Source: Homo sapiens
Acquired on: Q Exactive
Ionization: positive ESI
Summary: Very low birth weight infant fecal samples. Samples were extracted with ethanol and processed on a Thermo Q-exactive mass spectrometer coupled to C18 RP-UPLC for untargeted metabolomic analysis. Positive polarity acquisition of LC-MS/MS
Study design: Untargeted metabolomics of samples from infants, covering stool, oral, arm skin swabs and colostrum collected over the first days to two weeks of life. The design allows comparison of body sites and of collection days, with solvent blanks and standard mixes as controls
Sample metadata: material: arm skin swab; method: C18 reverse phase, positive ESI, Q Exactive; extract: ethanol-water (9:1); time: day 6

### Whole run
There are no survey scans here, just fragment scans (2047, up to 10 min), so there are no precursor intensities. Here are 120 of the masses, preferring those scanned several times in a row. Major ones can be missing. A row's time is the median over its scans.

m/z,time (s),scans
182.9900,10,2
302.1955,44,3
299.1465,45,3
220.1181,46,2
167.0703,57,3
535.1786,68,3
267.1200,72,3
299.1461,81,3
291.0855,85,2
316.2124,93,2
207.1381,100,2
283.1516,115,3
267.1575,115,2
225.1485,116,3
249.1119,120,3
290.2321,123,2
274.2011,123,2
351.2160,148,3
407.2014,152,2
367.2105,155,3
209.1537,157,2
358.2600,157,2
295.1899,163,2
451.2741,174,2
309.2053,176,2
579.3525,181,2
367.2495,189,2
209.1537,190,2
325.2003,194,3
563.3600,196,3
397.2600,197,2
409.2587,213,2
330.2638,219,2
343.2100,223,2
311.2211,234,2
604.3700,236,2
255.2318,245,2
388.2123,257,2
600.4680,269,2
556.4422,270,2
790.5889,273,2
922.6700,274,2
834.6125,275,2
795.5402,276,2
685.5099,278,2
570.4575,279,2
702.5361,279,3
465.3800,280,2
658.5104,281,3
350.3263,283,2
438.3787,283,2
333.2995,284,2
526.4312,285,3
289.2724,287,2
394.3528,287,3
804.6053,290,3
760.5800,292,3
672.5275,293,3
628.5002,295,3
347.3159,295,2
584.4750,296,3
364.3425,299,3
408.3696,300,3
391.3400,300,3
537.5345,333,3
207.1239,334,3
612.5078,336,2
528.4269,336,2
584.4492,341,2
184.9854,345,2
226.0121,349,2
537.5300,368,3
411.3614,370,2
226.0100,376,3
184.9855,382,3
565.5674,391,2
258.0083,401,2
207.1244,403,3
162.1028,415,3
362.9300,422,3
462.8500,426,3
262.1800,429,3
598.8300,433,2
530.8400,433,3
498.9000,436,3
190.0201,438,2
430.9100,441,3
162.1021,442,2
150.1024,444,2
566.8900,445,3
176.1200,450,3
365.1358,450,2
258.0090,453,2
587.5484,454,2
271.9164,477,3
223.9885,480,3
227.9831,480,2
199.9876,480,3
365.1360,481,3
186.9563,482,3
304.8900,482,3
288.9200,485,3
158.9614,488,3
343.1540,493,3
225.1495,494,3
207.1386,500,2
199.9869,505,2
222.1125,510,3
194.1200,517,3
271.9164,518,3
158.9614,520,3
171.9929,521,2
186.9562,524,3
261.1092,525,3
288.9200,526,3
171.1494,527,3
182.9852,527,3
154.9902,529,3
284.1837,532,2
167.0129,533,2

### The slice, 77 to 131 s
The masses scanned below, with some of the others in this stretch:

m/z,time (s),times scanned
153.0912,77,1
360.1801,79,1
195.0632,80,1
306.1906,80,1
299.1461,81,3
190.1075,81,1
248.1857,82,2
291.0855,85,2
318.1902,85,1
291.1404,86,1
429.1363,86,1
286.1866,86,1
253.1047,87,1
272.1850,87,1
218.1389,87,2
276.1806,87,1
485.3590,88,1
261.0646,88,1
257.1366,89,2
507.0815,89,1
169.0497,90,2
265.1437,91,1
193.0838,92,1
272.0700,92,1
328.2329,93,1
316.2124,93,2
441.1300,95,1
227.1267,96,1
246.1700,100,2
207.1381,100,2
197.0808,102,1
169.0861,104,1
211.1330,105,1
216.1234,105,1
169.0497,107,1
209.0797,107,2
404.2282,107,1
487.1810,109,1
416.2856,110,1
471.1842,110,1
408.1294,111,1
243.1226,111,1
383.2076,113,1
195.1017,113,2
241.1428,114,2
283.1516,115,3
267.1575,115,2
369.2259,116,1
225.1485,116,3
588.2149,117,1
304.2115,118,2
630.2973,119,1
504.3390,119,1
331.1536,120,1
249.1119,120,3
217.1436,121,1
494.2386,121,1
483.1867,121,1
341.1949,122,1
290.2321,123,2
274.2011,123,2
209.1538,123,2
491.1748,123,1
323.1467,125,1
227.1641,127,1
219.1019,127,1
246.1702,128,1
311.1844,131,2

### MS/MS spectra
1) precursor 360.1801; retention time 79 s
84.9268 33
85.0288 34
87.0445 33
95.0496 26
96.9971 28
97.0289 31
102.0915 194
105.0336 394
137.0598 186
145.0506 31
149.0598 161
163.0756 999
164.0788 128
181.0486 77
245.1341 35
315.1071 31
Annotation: [M+NH4]+ of C20H22O5; best candidate, uncertain: Di(propylene glycol) dibenzoate, CC(COCC(C)OC(=O)c1ccccc1)OC(=O)c1ccccc1.
Possible structures for C20H22O5 [M+NH4]+ (probability): Di(propylene glycol) dibenzoate, CC(COCC(C)OC(=O)c1ccccc1)OC(=O)c1ccccc1 (0.60); 2-(2-benzoyloxypropoxy)propyl benzoate, CC(COC(=O)c1ccccc1)OCC(C)OC(=O)c1ccccc1 (0.14); 2-(1-benzoyloxypropan-2-yloxy)propyl benzoate, CC(COC(=O)c1ccccc1)OC(C)COC(=O)c1ccccc1 (0.06); 3-(3-benzoyloxypropoxy)propyl benzoate, O=C(OCCCOCCCOC(=O)c1ccccc1)c1ccccc1 (0.04); none of these (0.16)
Fragment ions: 181.0486 C9H9O4+ (C11H17NO lost); 163.0756 C10H11O2+ (C10H15NO3 lost); 149.0598 C9H9O2+; 137.0598 C8H9O2+; 105.0336 C7H5O+

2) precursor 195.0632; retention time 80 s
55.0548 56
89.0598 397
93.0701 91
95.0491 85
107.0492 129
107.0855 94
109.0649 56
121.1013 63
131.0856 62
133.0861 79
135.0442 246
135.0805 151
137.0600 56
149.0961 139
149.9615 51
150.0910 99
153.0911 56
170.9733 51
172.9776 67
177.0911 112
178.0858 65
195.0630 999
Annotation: Fragments with one fitting formula: 107.0855 C8H11+, 93.0701 C7H9+, 89.0598 C4H9O2+, 55.0548 C4H7+. Commonly read as 89.0598 (polyethylene glycol unit), though other structures fit.

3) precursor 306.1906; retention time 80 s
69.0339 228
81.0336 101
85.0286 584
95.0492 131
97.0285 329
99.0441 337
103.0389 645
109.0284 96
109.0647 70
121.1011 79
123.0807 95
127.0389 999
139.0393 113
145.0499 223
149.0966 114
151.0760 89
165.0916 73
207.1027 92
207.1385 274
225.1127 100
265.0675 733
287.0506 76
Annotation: C14H28NO6+; most likely C14H24O6 as [M+NH4]+. No structure assigned.
Fragment ions: 225.1127 C12H17O4+; 207.1385 C13H19O2+; 207.1027 C12H15O3+; 165.0916 C10H13O2+; 151.0760 C9H11O2+; 149.0966 C10H13O+; 145.0499 C6H9O4+ (C8H19NO2 lost); 139.0393 C7H7O3+; 127.0389 C6H7O3+; 109.0647 C7H9O+; 109.0284 C6H5O2+; 103.0389 C4H7O3+; 99.0441 C5H7O2+; 97.0285 C5H5O2+; 95.0492 C6H7O+; 85.0286 C4H5O2+; 81.0336 C5H5O+; 69.0339 C4H5O+

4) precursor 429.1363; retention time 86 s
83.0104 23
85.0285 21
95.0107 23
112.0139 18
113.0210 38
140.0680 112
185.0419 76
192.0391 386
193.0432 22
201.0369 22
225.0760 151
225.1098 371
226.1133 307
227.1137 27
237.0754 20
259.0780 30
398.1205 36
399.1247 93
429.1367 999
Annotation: Precursor loses CH2O to 399.1247. Fragments with one fitting formula: 85.0285 C4H5O2+.

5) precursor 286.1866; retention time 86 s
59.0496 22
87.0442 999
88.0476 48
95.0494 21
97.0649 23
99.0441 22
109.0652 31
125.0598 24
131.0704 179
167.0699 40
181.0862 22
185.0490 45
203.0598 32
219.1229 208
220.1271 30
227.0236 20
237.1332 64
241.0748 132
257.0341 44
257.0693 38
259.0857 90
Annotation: Ion formula probably C11H28NO7+. A better scan would help confirm this.
Possible structures for C11H24O7 [M+NH4]+ (probability): COC(O)COCCOCCOCCOCCO (0.10); none of these (0.90)
Fragment ions: 237.1332 C10H21O6+; 219.1229 C10H19O5+; 131.0704 C6H11O3+; 87.0442 C4H7O2+

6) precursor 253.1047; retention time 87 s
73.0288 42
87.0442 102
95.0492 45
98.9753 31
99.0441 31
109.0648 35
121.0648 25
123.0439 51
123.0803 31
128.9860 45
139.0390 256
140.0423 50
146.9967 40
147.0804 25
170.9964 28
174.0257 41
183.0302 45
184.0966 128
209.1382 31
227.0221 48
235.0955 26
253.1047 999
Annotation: C11H18NaO5+; most likely C11H18O5 as [M+Na]+. No structure assigned.
Fragment ions: 253.1047 C11H18NaO5+ (precursor); 235.0955 C11H16NaO4+ (H2O lost); 147.0804 C10H11O+; 139.0390 C7H7O3+; 123.0439 C7H7O2+; 121.0648 C8H9O+; 109.0648 C7H9O+ (C4H9NaO4 lost); 99.0441 C5H7O2+ (C6H11NaO3 lost); 95.0492 C6H7O+ (C5H11NaO4 lost); 87.0442 C4H7O2+ (C7H11NaO3 lost); 73.0288 C3H5O2+ (C8H13NaO3 lost)

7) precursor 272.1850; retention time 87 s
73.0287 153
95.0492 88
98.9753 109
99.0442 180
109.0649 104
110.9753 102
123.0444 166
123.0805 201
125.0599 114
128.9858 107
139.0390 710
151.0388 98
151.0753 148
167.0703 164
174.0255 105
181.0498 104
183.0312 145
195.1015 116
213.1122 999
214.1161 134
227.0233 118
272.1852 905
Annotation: C14H26NO4+; most likely C14H26NO4 as [M]+. No structure assigned.
Fragment ions: 272.1852 C14H26NO4+ (precursor); 213.1122 C11H17O4+ (C3H9N lost); 195.1015 C11H15O3+; 139.0390 C7H7O3+; 125.0599 C7H9O2+ (C7H17NO2 lost); 123.0444 C7H7O2+; 109.0649 C7H9O+ (C7H17NO3 lost); 99.0442 C5H7O2+ (C9H19NO2 lost); 95.0492 C6H7O+ (C8H19NO3 lost); 73.0287 C3H5O2+ (C11H21NO2 lost)

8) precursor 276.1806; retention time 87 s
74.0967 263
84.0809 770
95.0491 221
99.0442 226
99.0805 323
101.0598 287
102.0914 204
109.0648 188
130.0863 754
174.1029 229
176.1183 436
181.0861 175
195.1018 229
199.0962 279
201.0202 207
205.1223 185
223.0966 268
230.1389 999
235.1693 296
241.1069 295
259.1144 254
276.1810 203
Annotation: Ion formula C13H26NO5+; adduct and structure open. A better scan would help confirm this.
Fragment ions: 276.1810 C13H26NO5+ (precursor); 230.1389 C11H20NO4+ (C2H6O lost); 205.1223 C13H17O2+; 199.0962 C10H15O4+; 195.1018 C11H15O3+; 181.0861 C10H13O3+; 130.0863 C6H12NO2+ (C7H14O3 lost); 109.0648 C7H9O+; 102.0914 C5H12NO+ (C8H14O4 lost); 101.0598 C5H9O2+ (C8H17NO3 lost); 99.0805 C6H11O+ (C7H15NO4 lost); 99.0442 C5H7O2+ (C8H19NO3 lost); 95.0491 C6H7O+; 84.0809 C5H10N+ (C8H16O5 lost); 74.0967 C4H12N+

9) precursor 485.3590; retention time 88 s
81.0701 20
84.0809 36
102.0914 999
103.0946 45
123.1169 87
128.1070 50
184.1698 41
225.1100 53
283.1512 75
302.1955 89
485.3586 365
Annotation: [M+H]+ of C26H48N2O6, probably CC1(C)CC(OC(=O)CCC(=O)OC2CC(C)(C)N(CCO)C(C)(C)C2)CC(C)(C)N1CCO. Likely class: Piperidines.
Possible structures for C26H48N2O6 [M+H]+ (probability): CC1(C)CC(OC(=O)CCC(=O)OC2CC(C)(C)N(CCO)C(C)(C)C2)CC(C)(C)N1CCO (0.72); CCON1C(C)(C)CC(OC(=O)CCC(=O)OC2CC(C)(C)N(OCC)C(C)(C)C2)CC1(C)C (0.04); none of these (0.24)
Fragment ions: 485.3586 C26H49N2O6+ (precursor); 302.1955 C15H28NO5+ (*OC(=O)CCC(=O)OC1CC(C)(C)N(CCO)C(C)(C)C1); 225.1100 C7H17N2O6+; 184.1698 C11H22NO+ (*C1CC(C)(C)N(CCO)C(C)(C)C1); 128.1070 C7H14NO+; 123.1169 C9H15+; 102.0914 C5H12NO+

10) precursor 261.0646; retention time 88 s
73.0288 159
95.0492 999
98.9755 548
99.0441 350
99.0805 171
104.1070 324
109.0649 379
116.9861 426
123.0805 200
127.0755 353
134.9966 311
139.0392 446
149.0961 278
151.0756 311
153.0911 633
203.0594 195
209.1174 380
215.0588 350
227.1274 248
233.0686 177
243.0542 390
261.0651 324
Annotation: Likely calcium adduct ion: CaC9H17O6+.

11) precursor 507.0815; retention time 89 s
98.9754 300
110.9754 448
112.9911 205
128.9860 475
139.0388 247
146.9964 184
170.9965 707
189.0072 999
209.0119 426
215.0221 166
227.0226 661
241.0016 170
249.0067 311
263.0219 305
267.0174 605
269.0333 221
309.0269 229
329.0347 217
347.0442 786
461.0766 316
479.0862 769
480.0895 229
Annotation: Reads as metal adduct ion.

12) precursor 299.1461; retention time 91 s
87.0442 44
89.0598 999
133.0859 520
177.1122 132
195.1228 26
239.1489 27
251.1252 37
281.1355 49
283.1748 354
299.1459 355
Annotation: Ion formula probably C15H23O6+. A better scan would help confirm this.
Fragment ions: 299.1459 C15H23O6+ (precursor); 177.1122 C8H17O4+ (C7H6O2 lost); 133.0859 C6H13O3+ (C9H10O3 lost); 89.0598 C4H9O2+; 87.0442 C4H7O2+

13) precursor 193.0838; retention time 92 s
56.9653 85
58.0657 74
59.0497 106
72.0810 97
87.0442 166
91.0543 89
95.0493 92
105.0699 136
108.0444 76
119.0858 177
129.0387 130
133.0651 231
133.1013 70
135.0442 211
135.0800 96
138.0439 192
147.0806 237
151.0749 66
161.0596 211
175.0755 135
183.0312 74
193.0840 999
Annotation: Ion formula probably C9H14NaO3+. This spectrum alone may not be enough to confirm it.

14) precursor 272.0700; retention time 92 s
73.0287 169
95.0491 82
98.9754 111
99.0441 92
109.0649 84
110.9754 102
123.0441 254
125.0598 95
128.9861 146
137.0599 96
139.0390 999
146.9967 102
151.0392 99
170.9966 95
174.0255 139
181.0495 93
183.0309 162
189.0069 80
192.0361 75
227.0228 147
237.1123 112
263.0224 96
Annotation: Fragments with one fitting formula: 73.0287 C3H5O2+. Ranked ion formulas (unconfirmed): C10H14N3O4S+ 0.44.

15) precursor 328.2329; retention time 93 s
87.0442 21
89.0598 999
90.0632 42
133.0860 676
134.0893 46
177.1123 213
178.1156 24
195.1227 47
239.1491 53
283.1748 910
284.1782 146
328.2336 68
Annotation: [M+NH4]+ of C14H30O7; best candidate, uncertain: CCOCCOCCOCCOCCOCCOCCO. Likely class: Organooxygen compounds.
Possible structures for C14H30O7 [M+NH4]+ (probability): CCOCCOCCOCCOCCOCCOCCO (0.63); none of these (0.37)
Fragment ions: 328.2336 C14H34NO7+ (precursor); 283.1748 C12H27O7+ (C2H7N lost); 239.1491 C10H23O6+ (C4H11NO lost); 195.1227 C8H19O5+ (C6H15NO2 lost); 177.1123 C8H17O4+; 133.0860 C6H13O3+; 89.0598 C4H9O2+

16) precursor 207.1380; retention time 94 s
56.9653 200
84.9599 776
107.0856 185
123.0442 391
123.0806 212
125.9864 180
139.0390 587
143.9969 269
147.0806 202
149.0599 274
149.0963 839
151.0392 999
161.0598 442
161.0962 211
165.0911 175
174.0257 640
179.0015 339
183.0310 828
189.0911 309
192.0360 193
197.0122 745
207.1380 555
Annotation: C13H19O2+; most likely C13H18O2 as [M+H]+. No structure assigned. Much of the strong signal is not assigned to this ion.

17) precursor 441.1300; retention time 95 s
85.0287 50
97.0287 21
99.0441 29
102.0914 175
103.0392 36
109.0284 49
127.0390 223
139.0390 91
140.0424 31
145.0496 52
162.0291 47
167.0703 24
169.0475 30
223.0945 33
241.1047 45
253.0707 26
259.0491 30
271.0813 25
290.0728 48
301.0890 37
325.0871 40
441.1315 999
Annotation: Fragments with one fitting formula: 103.0392 C4H7O3+, 85.0287 C4H5O2+.

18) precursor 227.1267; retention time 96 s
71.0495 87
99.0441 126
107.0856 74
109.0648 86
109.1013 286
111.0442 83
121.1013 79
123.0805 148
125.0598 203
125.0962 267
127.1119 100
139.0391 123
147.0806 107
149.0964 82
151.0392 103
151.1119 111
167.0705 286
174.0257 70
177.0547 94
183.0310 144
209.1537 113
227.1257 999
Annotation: Ion formula C12H19O4+; adduct and structure open. A better scan would help confirm this.
Fragment ions: 227.1257 C12H19O4+ (precursor); 167.0705 C9H11O3+ (C3H8O lost); 151.1119 C10H15O+ (C2H4O3 lost); 149.0964 C10H13O+ (C2H6O3 lost); 147.0806 C10H11O+; 139.0391 C7H7O3+ (C5H12O lost); 127.1119 C8H15O+ (C4H4O3 lost); 125.0598 C7H9O2+ (C5H10O2 lost); 111.0442 C6H7O2+ (C6H12O2 lost); 109.1013 C8H13+ (C4H6O4 lost); 109.0648 C7H9O+ (C5H10O3 lost); 107.0856 C8H11+ (C4H8O4 lost); 99.0441 C5H7O2+ (C7H12O2 lost); 71.0495 C4H7O+ (C8H12O3 lost)

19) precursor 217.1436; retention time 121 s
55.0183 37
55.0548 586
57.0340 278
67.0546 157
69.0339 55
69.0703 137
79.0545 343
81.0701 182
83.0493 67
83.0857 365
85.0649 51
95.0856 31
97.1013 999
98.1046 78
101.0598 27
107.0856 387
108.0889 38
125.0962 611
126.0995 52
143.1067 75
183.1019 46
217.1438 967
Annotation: A weak lead: MG 8:0;O, C11H22O5, [M+H-H2O]+.
Fragment ions: 217.1438 C11H21O4+ (precursor); 183.1019 C10H15O3+; 143.1067 C8H15O2+ (C3H6O2 lost); 107.0856 C8H11+; 97.1013 C7H13+ (C4H8O4 lost); 85.0649 C5H9O+ (C6H12O3 lost); 83.0857 C6H11+ (C5H10O4 lost); 83.0493 C5H7O+ (C6H14O3 lost); 81.0701 C6H9+ (C5H12O4 lost); 79.0545 C6H7+; 69.0703 C5H9+ (C6H12O4 lost); 69.0339 C4H5O+ (C7H16O3 lost); 67.0546 C5H7+ (C6H14O4 lost); 57.0340 C3H5O+ (C8H16O3 lost); 55.0548 C4H7+ (C7H14O4 lost)

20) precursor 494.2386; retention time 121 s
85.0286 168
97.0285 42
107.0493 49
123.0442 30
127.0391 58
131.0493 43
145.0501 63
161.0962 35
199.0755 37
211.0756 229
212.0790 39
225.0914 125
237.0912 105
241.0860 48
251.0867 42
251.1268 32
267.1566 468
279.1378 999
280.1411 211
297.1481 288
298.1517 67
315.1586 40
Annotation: C25H36NO9+; most likely C25H32O9 as [M+NH4]+. No structure assigned.

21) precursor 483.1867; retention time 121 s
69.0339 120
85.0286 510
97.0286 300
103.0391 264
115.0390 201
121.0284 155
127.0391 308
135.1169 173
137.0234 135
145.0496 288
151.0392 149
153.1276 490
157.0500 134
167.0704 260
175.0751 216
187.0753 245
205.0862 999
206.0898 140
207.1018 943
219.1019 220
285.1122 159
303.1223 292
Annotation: Ion formula probably C21H32NaO11+. This ion alone may not settle the call.
Fragment ions: 303.1223 C15H20NaO5+ (C6H12O6 lost); 285.1122 C15H18NaO4+ (C6H14O7 lost); 219.1019 C13H15O3+; 207.1018 C12H15O3+; 205.0862 C12H13O3+; 187.0753 C12H11O2+; 175.0751 C11H11O2+; 167.0704 C9H11O3+; 157.0500 C7H9O4+; 153.1276 C10H17O+; 151.0392 C8H7O3+; 145.0496 C6H9O4+; 137.0234 C7H5O3+; 135.1169 C10H15+; 127.0391 C6H7O3+; 121.0284 C7H5O2+; 115.0390 C5H7O3+; 103.0391 C4H7O3+; 97.0286 C5H5O2+; 85.0286 C4H5O2+; 69.0339 C4H5O+

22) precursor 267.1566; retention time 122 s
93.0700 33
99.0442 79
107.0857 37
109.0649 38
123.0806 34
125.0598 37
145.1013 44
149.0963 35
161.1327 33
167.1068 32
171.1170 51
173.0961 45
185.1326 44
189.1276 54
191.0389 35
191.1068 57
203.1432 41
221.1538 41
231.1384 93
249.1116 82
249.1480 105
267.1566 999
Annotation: Ion formula C15H23O4+; adduct and structure open. A better scan would help confirm this.
Fragment ions: 267.1566 C15H23O4+ (precursor); 249.1480 C15H21O3+ (H2O lost); 231.1384 C15H19O2+ (2 H2O lost); 221.1538 C14H21O2+ (CH2O2 lost); 203.1432 C14H19O+ (CH2O2 + H2O lost); 191.1068 C12H15O2+ (C3H8O2 lost); 189.1276 C13H17O+ (C2H6O3 lost); 185.1326 C14H17+; 173.0961 C12H13O+; 171.1170 C13H15+; 167.1068 C10H15O2+ (C5H8O2 lost); 161.1327 C12H17+ (C3H6O4 lost); 149.0963 C10H13O+ (C5H10O3 lost); 145.1013 C11H13+ (C4H10O4 lost); 125.0598 C7H9O2+ (C8H14O2 lost); 109.0649 C7H9O+ (C8H14O3 lost); 107.0857 C8H11+ (C7H12O4 lost); 99.0442 C5H7O2+ (C10H16O2 lost); 93.0700 C7H9+ (C8H14O4 lost)

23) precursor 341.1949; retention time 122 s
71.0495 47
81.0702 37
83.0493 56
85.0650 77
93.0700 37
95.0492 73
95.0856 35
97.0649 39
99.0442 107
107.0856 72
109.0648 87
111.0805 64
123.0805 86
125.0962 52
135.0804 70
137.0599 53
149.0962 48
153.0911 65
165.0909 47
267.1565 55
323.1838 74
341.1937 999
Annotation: Ion formula C18H29O6+; adduct and structure open. A better scan would help confirm this.
Fragment ions: 341.1937 C18H29O6+ (precursor); 323.1838 C18H27O5+ (H2O lost); 165.0909 C10H13O2+ (C8H16O4 lost); 153.0911 C9H13O2+ (C9H16O4 lost); 149.0962 C10H13O+ (C8H16O5 lost); 137.0599 C8H9O2+; 135.0804 C9H11O+; 111.0805 C7H11O+; 109.0648 C7H9O+; 107.0856 C8H11+; 99.0442 C5H7O2+; 97.0649 C6H9O+; 95.0856 C7H11+; 95.0492 C6H7O+; 93.0700 C7H9+; 85.0650 C5H9O+; 83.0493 C5H7O+; 81.0702 C6H9+; 71.0495 C4H7O+

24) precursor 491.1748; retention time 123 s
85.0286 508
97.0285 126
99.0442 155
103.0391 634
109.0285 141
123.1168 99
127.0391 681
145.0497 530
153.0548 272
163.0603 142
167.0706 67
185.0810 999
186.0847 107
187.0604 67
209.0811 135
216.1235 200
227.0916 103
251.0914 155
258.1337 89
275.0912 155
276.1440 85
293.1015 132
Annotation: C21H31O13+; most likely C21H30O13 as [M+H]+. No structure assigned. A better scan would help confirm this.
Possible structures for C21H30O13 [M+H]+ (probability): COc1cc(OC2OC(COC(=O)CC(C)(O)CC(=O)O)C(O)C(O)C2O)cc(OC)c1OC (in silico) (0.19); none of these (0.81)
Fragment ions: 293.1015 C15H17O6+ (C6H14O7 lost); 251.0914 C13H15O5+; 227.0916 C11H15O5+; 209.0811 C11H13O4+; 187.0604 C8H11O5+; 185.0810 C9H13O4+; 167.0706 C9H11O3+; 163.0603 C6H11O5+; 153.0548 C8H9O3+; 145.0497 C6H9O4+; 127.0391 C6H7O3+; 123.1168 C9H15+; 109.0285 C6H5O2+; 103.0391 C4H7O3+; 99.0442 C5H7O2+; 97.0285 C5H5O2+; 85.0286 C4H5O2+

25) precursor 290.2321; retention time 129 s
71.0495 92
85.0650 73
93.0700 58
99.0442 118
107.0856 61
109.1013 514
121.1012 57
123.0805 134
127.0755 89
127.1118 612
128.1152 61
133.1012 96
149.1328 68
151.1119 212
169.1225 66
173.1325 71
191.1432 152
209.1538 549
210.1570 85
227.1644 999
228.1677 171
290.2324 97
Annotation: C15H32NO4+; most likely C15H28O4 as [M+NH4]+. No structure assigned.
Fragment ions: 290.2324 C15H32NO4+ (precursor); 227.1644 C13H23O3+; 209.1538 C13H21O2+; 191.1432 C13H19O+; 173.1325 C13H17+; 151.1119 C10H15O+; 149.1328 C11H17+; 133.1012 C10H13+; 127.1118 C8H15O+ (C7H17NO3 lost); 127.0755 C7H11O2+; 109.1013 C8H13+; 107.0856 C8H11+; 99.0442 C5H7O2+; 93.0700 C7H9+; 85.0650 C5H9O+; 71.0495 C4H7O+

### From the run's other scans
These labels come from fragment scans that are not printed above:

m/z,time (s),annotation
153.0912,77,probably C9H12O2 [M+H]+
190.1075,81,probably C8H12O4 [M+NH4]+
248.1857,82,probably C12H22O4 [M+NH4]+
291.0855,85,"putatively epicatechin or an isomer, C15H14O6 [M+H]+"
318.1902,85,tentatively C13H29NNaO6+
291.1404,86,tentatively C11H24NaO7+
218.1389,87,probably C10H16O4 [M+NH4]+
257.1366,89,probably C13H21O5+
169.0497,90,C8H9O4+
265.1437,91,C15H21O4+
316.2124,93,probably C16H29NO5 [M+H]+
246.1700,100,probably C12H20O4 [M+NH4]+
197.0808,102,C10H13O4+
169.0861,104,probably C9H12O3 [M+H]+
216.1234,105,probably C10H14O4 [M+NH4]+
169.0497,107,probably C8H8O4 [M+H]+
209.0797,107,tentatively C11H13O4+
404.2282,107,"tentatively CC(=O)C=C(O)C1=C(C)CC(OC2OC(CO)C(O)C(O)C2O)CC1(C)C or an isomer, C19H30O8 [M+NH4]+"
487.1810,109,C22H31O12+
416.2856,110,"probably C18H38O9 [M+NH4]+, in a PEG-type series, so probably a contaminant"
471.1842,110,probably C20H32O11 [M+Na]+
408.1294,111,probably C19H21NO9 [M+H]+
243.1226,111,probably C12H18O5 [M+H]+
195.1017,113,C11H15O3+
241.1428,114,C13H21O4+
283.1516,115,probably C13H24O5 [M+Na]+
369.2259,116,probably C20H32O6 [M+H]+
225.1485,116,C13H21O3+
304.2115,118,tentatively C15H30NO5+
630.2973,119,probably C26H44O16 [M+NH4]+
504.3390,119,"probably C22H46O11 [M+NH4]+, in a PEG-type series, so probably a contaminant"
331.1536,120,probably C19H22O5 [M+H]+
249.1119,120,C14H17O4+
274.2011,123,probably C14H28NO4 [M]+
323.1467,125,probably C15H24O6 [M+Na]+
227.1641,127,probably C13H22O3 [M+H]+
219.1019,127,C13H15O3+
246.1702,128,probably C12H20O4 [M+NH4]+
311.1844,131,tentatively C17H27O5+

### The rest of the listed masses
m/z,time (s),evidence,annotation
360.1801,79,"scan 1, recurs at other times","tentatively Di(propylene glycol) dibenzoate, C20H22O5 [M+NH4]+, usually a lab contaminant (perhaps background, or a peak's tail)"
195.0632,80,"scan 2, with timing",probably [M+Na]+ of the molecule that gives 190.1075 (C8H12O4)
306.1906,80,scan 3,probably C14H24O6 [M+NH4]+
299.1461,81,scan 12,tentatively C15H23O6+
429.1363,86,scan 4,unassigned
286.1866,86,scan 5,tentatively C11H28NO7+
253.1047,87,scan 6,probably C11H18O5 [M+Na]+
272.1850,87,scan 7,probably C14H26NO4 [M]+
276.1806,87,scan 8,probably C13H26NO5+
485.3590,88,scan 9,"likely CC1(C)CC(OC(=O)CCC(=O)OC2CC(C)(C)N(CCO)C(C)(C)C2)CC(C)(C)N1CCO, C26H48N2O6 [M+H]+, usually a lab contaminant"
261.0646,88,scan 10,probably a calcium adduct ion
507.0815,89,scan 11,probably a metal adduct ion
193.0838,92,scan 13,tentatively C9H14NaO3+
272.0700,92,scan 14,unassigned
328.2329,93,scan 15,"tentatively CCOCCOCCOCCOCCOCCOCCO, C14H30O7 [M+NH4]+, usually a lab contaminant"
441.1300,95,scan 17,unassigned
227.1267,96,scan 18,probably C12H19O4+
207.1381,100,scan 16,probably C13H18O2 [M+H]+ (the spectrum may be mixed)
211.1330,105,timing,probably [M+H-H2O]+ of the molecule that gives 246.1700 (C12H20O4)
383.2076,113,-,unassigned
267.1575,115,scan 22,probably C15H23O4+
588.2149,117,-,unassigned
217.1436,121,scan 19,"tentatively MG 8:0;O, C11H22O5 [M+H-H2O]+"
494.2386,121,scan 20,probably C25H32O9 [M+NH4]+
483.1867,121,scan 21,tentatively C21H32NaO11+
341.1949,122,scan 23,probably C18H29O6+
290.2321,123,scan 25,probably C15H28O4 [M+NH4]+
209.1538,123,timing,probably [M+H-H2O]+ of the molecule that gives 227.1641 (C13H22O3)
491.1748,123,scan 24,probably C21H30O13 [M+H]+

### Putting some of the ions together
- At 81 s, 2 masses probably come from one molecule, C8H12O4: 190.1075 [M+NH4]+ and 195.0632 [M+Na]+.
- At 100 s, 2 masses probably come from one molecule, C12H20O4: 246.1700 [M+NH4]+ and 211.1330 [M+H-H2O]+.
- At 127 s, 2 masses probably come from one molecule, C13H22O3: 227.1641 [M+H]+ and 209.1538 [M+H-H2O]+.